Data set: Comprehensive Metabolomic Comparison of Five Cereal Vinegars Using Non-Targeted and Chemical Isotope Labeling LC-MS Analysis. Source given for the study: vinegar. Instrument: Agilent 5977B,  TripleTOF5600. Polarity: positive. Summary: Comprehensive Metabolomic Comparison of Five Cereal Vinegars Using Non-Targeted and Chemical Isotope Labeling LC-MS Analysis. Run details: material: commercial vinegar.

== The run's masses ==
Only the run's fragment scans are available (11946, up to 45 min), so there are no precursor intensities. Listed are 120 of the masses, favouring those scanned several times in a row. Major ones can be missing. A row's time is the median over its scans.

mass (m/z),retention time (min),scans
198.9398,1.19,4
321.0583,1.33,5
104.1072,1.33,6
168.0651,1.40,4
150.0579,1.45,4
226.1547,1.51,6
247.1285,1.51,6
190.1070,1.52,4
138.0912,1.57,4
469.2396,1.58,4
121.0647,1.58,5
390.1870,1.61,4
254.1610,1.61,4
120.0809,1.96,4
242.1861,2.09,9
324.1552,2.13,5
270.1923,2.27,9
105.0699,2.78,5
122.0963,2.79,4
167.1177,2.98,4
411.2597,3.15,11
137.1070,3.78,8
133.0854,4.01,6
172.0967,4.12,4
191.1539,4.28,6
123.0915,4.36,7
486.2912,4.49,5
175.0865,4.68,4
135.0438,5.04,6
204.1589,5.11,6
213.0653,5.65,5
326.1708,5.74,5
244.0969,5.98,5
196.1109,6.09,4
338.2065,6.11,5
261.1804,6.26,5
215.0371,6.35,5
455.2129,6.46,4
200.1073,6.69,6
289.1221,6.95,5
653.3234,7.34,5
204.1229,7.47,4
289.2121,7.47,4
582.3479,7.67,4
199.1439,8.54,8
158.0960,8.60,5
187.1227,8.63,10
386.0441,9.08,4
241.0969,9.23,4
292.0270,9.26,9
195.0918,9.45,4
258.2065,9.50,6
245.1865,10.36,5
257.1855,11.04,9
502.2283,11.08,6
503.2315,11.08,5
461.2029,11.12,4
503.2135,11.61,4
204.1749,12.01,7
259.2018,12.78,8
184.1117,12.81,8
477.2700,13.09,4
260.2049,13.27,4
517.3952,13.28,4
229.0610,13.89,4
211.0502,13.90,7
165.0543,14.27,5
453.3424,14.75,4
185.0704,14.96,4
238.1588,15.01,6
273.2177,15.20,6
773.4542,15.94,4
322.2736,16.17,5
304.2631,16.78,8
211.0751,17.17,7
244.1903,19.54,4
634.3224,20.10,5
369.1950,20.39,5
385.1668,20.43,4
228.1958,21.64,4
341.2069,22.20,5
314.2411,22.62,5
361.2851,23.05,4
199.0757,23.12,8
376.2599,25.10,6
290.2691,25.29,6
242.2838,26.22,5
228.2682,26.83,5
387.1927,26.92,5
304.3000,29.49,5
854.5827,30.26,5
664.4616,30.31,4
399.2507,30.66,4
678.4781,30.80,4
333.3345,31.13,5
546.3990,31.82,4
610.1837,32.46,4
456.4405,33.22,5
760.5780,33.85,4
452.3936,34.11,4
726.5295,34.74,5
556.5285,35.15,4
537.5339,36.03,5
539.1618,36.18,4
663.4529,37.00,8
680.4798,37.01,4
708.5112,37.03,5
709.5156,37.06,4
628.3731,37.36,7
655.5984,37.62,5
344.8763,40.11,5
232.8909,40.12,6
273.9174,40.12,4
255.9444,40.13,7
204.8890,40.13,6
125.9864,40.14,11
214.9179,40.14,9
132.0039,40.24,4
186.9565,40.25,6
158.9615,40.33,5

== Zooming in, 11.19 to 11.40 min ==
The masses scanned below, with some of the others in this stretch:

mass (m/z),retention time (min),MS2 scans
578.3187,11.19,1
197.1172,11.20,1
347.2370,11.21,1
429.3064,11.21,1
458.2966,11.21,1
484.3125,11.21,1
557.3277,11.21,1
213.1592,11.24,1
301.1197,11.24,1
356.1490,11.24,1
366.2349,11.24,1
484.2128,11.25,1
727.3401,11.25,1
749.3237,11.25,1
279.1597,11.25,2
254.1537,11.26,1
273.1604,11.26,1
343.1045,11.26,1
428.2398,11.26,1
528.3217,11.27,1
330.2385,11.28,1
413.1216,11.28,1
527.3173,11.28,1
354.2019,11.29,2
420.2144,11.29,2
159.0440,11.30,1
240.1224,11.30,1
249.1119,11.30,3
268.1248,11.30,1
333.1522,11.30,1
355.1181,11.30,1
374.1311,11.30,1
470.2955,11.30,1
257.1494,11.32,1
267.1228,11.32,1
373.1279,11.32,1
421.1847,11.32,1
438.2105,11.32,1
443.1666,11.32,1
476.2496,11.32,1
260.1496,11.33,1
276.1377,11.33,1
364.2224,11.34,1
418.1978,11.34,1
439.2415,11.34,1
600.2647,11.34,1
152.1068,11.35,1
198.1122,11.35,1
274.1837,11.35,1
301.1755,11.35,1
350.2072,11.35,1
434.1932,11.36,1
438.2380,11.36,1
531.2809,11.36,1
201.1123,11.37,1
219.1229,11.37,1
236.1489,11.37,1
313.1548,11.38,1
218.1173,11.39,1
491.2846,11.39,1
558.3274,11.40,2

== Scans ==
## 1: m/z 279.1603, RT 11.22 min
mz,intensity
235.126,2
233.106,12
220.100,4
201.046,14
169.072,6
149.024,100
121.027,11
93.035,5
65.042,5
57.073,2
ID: Ion C16H23O4+, likely [M+H]+ of C16H22O4; structure open. (p = 0.86). Likely class: Benzene and substituted derivatives.
Annotated peaks:
  m/z 149.024 C8H5O3+
Candidates for C16H22O4 [M+H]+, with the chance of each:
  Octyl hydrogen phthalate, CCCCCCCCOC(=O)c1ccccc1C(=O)O, p=46%
  Dibutyl phthalate, CCCCOC(=O)c1ccccc1C(=O)OCCCC, p=8%
  2-(2-methylheptoxycarbonyl)benzoic acid, CCCCCC(C)COC(=O)c1ccccc1C(=O)O, p=5%
  Diisobutyl phthalate, CC(C)COC(=O)c1ccccc1C(=O)OCC(C)C, p=5%
  other, p=36%

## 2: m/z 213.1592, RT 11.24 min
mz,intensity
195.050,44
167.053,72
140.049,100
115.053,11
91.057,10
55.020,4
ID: Best ion formula, uncertain: C11H21N2O2+. Some main peaks are unassigned, so the spectrum may be mixed.

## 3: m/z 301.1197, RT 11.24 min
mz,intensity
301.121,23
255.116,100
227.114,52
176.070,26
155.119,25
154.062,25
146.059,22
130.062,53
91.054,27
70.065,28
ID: Precursor loses CH2O2 to 255.116. Fragments with one fitting formula: 70.065 C4H8N+. Possible markers: 70.065 (proline immonium).

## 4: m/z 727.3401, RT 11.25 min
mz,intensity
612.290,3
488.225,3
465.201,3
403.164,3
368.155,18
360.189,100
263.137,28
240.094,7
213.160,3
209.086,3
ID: Best ion formula, uncertain: C34H47N8O10+. This ion alone may not settle the call. (p = 0.58).
Annotated peaks:
  m/z 240.094 C5H14N5O6+

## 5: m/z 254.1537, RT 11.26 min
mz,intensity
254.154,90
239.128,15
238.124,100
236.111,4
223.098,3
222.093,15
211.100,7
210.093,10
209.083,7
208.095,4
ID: Ranked ion formulas (unconfirmed): C17H20NO+, score 0.91. If right, neutral C17H19NO, [M+H]+.

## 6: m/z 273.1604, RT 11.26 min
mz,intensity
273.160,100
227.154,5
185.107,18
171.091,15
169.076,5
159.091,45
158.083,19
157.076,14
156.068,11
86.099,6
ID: Ion C16H21N2O2+, likely [M+H]+ of C16H20N2O2; structure open. (p = 0.83).
Annotated peaks:
  m/z 156.068 C10H8N2+•
  m/z 157.076 C10H9N2+
  m/z 158.083 C10H10N2+•
  m/z 159.091 C10H11N2+
  m/z 169.076 C11H9N2+
  m/z 171.091 C11H11N2+
  m/z 185.107 C12H13N2+
  m/z 227.154 C15H19N2+
  m/z 273.160 precursor

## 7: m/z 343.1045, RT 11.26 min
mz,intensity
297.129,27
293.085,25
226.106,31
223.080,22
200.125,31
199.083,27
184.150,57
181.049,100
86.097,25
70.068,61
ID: Fragments with one fitting formula: 86.097 C5H12N+. Possible markers: 86.097 (leucine or isoleucine immonium).

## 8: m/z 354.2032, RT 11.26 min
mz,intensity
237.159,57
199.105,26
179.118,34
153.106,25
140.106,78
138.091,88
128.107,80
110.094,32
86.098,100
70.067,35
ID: Unknown.

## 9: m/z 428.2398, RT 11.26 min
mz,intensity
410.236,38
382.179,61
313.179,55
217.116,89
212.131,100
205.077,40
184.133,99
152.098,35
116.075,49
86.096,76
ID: Best ion formula, uncertain: C20H34N3O7+. (p = 0.57).
Annotated peaks:
  m/z 86.096 C5H12N+
  m/z 184.133 C10H18NO2+
  m/z 205.077 C14H9N2+
  m/z 212.131 C14H16N2+•
Candidates for C20H33N3O7 [M+H]+, with the chance of each:
  CCCC(O)CC(=O)N1CCCC1C(=O)NC(C(=O)N1CCCC1C(=O)O)C(C)O (in silico), p=11%
  other, p=89%

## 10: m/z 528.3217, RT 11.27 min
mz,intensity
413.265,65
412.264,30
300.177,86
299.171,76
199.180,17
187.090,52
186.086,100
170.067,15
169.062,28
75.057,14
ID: Ion C24H43N6O7+, likely [M+H]+ of C24H42N6O7; structure open. What was isolated is the M+1 isotope of that ion. (p = 0.89)

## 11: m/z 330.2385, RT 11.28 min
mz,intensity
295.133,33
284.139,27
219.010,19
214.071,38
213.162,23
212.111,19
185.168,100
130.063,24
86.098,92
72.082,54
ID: Not annotated.

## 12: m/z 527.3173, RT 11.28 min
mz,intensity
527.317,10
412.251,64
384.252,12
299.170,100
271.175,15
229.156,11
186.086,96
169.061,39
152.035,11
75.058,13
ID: Ion C24H43N6O7+, likely [M+H]+ of C24H42N6O7; structure open. (p = 0.98).
Annotated peaks:
  m/z 152.035 C7H6NO3+
  m/z 169.061 C7H9N2O3+
  m/z 229.156 C11H21N2O3+
  m/z 271.175 C7H23N6O5+
  m/z 527.317 precursor

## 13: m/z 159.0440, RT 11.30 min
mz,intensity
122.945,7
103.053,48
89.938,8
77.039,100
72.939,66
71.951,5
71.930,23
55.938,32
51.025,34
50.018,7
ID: Best ion formula, uncertain: C10H7O2+. Some main peaks are unassigned, so the spectrum may be mixed.

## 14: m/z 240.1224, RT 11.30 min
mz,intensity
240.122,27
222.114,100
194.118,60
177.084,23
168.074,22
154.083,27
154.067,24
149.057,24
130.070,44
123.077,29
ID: Best ion formula, uncertain: C12H18NO4+. Some main peaks are unassigned, so the spectrum may be mixed.

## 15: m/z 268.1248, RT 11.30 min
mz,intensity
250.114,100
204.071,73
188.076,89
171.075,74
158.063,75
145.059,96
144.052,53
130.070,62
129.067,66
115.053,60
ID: Precursor loses H2O to 250.114.

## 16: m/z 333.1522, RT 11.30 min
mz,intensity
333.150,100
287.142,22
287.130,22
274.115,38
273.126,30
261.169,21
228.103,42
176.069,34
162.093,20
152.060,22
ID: Unknown.

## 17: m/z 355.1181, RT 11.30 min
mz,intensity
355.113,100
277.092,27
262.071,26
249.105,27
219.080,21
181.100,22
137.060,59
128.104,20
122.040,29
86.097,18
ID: Fragments with one fitting formula: 86.097 C5H12N+. Possible markers: 86.097 (leucine or isoleucine immonium).

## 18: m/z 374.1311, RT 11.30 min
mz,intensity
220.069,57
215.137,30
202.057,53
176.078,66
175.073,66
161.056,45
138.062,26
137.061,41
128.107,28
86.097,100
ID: Fragments with one fitting formula: 86.097 C5H12N+. Possible markers: 86.097 (leucine or isoleucine immonium).

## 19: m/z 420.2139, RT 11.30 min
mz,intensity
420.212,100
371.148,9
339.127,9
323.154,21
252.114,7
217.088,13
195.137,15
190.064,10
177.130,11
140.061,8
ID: Unassigned.

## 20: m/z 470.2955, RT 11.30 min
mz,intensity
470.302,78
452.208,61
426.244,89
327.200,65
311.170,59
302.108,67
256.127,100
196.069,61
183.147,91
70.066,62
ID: Fragments with one fitting formula: 70.066 C4H8N+. Possible markers: 70.066 (proline immonium).

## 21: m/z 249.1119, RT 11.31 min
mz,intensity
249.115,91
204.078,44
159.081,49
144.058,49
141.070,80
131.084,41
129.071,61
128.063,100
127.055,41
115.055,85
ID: The ion is C14H17O4+. (p = 1.00).
Annotated peaks:
  m/z 115.055 C9H7+
  m/z 127.055 C10H7+
  m/z 128.063 C10H8+•
  m/z 129.071 C10H9+
  m/z 141.070 C11H9+
  m/z 144.058 C10H8O+•
  m/z 159.081 C11H11O+
  m/z 204.078 C12H12O3+•
  m/z 249.115 precursor

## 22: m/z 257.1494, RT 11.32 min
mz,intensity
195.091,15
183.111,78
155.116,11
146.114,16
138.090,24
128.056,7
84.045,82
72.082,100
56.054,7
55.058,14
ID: Best ion formula, uncertain: C12H21N2O4+. This ion alone may not settle the call.

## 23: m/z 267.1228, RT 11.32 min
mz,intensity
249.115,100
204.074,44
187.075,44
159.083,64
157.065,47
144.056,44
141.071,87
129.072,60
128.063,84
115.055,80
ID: The ion is C14H19O5+. This ion alone may not settle the call.

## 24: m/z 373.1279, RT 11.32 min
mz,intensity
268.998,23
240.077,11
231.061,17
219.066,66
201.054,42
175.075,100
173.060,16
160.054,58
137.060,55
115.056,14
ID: Ion C20H21O7+, likely [M+H]+ of C20H20O7; structure open. (p = 0.77).
Annotated peaks:
  m/z 115.056 C9H7+
  m/z 137.060 C8H9O2+
  m/z 173.060 C11H9O2+
  m/z 175.075 C11H11O2+
  m/z 201.054 C12H9O3+
  m/z 219.066 C12H11O4+
  m/z 240.077 C15H12O3+•

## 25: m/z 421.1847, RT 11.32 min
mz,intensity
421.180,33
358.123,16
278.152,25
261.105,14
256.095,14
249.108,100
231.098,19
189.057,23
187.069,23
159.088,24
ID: Best ion formula, uncertain: C22H29O8+. This ion alone may not settle the call.

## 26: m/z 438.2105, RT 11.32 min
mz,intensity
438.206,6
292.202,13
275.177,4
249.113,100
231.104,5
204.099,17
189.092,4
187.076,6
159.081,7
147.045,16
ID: Likely Lyoniresinol, COc1cc(C2c3c(cc(OC)c(O)c3OC)CC(CO)C2CO)cc(OC)c1O (C22H28O8, [M+NH4]+). (p = 0.75).
Annotated peaks:
  m/z 147.045 C9H7O2+
  m/z 159.081 C11H11O+
  m/z 187.076 C12H11O2+
  m/z 189.092 C12H13O2+
  m/z 231.104 C14H15O3+
  m/z 249.113 C14H17O4+
Candidates for C22H28O8 [M+NH4]+, with the chance of each:
  Lyoniresinol, COc1cc(C2c3c(cc(OC)c(O)c3OC)CC(CO)C2CO)cc(OC)c1O, p=75%
  other, p=25%

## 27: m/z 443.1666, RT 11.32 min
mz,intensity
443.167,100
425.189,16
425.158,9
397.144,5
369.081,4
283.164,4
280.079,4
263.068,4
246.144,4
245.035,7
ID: Comes out with scan 26, and together they fit one molecule, C22H28O8, as [M+NH4]+ there and [M+Na]+ here. That would make the ion C22H28NaO8+.

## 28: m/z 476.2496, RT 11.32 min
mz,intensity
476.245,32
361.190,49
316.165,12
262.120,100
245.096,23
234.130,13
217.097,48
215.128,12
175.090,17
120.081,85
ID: Ion C23H34N5O6+, likely [M+H]+ of C23H33N5O6; structure open. (p = 0.91). Likely class: Carboxylic acids and derivatives.
Annotated peaks:
  m/z 120.081 C8H10N+
  m/z 217.097 C12H13N2O2+
  m/z 234.130 C17H16N+
  m/z 245.096 C18H13O+
  m/z 262.120 C13H16N3O3+
Candidates for C23H33N5O6 [M+H]+, with the chance of each:
  CC(C)C(NC(=O)C(CC(N)=O)NC(=O)C(N)Cc1ccccc1)C(=O)N1CCCC1C(=O)O (in silico), p=10%
  other, p=90%

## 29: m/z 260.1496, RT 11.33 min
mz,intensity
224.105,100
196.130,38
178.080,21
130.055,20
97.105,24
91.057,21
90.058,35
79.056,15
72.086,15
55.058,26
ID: Best ion formula, uncertain: C12H22NO5+. Some main peaks are unassigned, so the spectrum may be mixed.

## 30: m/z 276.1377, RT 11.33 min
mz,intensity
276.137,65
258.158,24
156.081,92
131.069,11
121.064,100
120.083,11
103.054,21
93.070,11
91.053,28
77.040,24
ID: Fragments with one fitting formula: 156.081 C11H10N+, 103.054 C8H7+, 93.070 C7H9+, 77.040 C6H5+.

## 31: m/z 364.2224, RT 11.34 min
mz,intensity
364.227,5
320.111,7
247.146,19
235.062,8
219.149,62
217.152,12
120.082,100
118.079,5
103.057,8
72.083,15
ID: [M+H]+ of C19H29N3O4; a weak lead is Val-Phe-Val, CC(C)C(N)C(=O)NC(Cc1ccccc1)C(=O)NC(C(=O)O)C(C)C or something close to it. (p = 0.52). Likely class: Polypeptides.
Annotated peaks:
  m/z 120.082 C8H10N+
  m/z 219.149 C13H19N2O+
  m/z 247.146 C14H19N2O2+
  m/z 364.227 precursor

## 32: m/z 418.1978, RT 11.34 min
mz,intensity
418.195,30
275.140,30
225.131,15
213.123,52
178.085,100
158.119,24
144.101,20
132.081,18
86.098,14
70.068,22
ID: Fragments with one fitting formula: 158.119 C8H16NO2+, 132.081 C9H10N+.

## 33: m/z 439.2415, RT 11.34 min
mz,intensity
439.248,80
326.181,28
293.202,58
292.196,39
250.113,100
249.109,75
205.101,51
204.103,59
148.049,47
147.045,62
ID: The ion is C25H32N3O4+. What was isolated is the M+1 isotope of that ion. (p = 0.95)

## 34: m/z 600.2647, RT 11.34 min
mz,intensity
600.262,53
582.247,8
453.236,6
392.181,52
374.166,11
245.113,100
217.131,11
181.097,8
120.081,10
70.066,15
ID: Fragments with one fitting formula: 120.081 C8H10N+, 70.066 C4H8N+.

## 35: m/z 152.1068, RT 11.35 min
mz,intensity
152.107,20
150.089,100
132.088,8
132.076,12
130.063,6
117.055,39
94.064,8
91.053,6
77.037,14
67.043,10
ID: Best ion formula, uncertain: C9H14NO+. Some main peaks are unassigned, so the spectrum may be mixed.

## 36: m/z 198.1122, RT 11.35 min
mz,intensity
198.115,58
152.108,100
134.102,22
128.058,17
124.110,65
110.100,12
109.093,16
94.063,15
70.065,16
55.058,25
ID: Precursor loses CH2O2 to 152.108. Fragments with one fitting formula: 152.108 C9H14NO+, 70.065 C4H8N+. Possible markers: 70.065 (proline immonium).

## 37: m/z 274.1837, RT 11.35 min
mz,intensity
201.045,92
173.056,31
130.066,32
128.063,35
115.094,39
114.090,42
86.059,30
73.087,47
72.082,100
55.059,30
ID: Fragments with one fitting formula: 72.082 C4H10N+.

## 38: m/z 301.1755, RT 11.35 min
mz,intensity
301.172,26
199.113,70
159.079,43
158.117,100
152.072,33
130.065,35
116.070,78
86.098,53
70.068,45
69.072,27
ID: The ion is C14H25N2O5+. A better scan would help confirm this.

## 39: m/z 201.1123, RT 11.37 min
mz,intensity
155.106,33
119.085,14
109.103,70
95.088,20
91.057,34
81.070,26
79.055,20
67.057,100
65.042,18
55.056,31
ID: Best ion formula, uncertain: C10H17O4+. A better scan would help confirm this. Some main peaks are unassigned, so the spectrum may be mixed.

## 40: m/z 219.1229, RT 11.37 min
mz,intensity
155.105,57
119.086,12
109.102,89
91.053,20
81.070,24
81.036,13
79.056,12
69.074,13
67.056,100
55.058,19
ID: The ion is C10H19O5+. This ion alone may not settle the call.

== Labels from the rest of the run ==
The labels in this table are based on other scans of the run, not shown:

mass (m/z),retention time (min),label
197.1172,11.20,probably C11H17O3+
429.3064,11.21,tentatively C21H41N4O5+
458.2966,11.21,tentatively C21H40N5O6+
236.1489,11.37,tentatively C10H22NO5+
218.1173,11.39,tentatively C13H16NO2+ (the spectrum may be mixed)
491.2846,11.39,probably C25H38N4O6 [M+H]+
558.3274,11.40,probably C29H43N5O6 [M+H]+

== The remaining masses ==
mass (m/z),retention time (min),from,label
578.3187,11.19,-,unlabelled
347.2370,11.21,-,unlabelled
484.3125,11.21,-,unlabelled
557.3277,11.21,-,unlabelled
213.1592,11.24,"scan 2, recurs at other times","tentatively C11H21N2O2+ (the spectrum may be mixed) (perhaps background, or a peak's tail)"
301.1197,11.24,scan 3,unlabelled
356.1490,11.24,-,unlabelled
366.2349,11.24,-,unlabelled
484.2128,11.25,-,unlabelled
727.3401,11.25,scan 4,tentatively C34H47N8O10+
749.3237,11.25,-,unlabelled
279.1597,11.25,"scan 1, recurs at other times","probably C16H22O4 [M+H]+ (perhaps background, or a peak's tail)"
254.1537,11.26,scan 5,unlabelled
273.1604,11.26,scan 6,probably C16H20N2O2 [M+H]+
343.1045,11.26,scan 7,unlabelled
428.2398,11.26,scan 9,tentatively C20H34N3O7+
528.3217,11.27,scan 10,perhaps an isotope peak of C24H43N6O7+
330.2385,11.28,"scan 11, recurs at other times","unlabelled (perhaps background, or a peak's tail)"
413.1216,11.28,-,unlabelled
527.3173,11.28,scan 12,probably C24H42N6O7 [M+H]+
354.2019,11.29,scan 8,unlabelled
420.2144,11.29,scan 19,unlabelled
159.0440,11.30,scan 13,tentatively C10H7O2+ (the spectrum may be mixed)
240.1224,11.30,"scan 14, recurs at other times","tentatively C12H18NO4+ (the spectrum may be mixed) (perhaps background, or a peak's tail)"
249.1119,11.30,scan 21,C14H17O4+
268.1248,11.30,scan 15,unlabelled
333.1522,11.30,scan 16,unlabelled
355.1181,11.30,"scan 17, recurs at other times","unlabelled (perhaps background, or a peak's tail)"
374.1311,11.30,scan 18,unlabelled
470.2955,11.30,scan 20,unlabelled
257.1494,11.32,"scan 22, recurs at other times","tentatively C12H21N2O4+ (perhaps background, or a peak's tail)"
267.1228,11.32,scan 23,probably C14H19O5+
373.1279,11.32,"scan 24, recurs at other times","probably C20H20O7 [M+H]+ (perhaps background, or a peak's tail)"
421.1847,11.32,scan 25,tentatively C22H29O8+
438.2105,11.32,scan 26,"likely Lyoniresinol, C22H28O8 [M+NH4]+"
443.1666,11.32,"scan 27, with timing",probably [M+Na]+ of the molecule that gives 438.2105 (likely Lyoniresinol)
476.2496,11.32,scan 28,probably C23H33N5O6 [M+H]+
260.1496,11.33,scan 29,tentatively C12H22NO5+ (the spectrum may be mixed)
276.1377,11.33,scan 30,unlabelled
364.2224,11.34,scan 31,"tentatively Val-Phe-Val or an isomer, C19H29N3O4 [M+H]+"
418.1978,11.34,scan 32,unlabelled
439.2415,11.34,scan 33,perhaps an isotope peak of C25H32N3O4+
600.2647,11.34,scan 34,unlabelled
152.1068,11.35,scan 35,tentatively C9H14NO+ (the spectrum may be mixed)
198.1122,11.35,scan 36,unlabelled
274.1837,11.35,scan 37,unlabelled
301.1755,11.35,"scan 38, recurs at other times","probably C14H25N2O5+ (perhaps background, or a peak's tail)"
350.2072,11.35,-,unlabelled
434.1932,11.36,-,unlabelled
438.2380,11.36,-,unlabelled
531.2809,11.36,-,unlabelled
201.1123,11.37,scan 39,tentatively C10H17O4+ (the spectrum may be mixed)
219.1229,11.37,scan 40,probably C10H19O5+
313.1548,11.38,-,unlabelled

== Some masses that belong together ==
- At 11.32 min, 2 masses probably come from one molecule, likely Lyoniresinol (C22H28O8): 438.2105 [M+NH4]+ and 443.1666 [M+Na]+.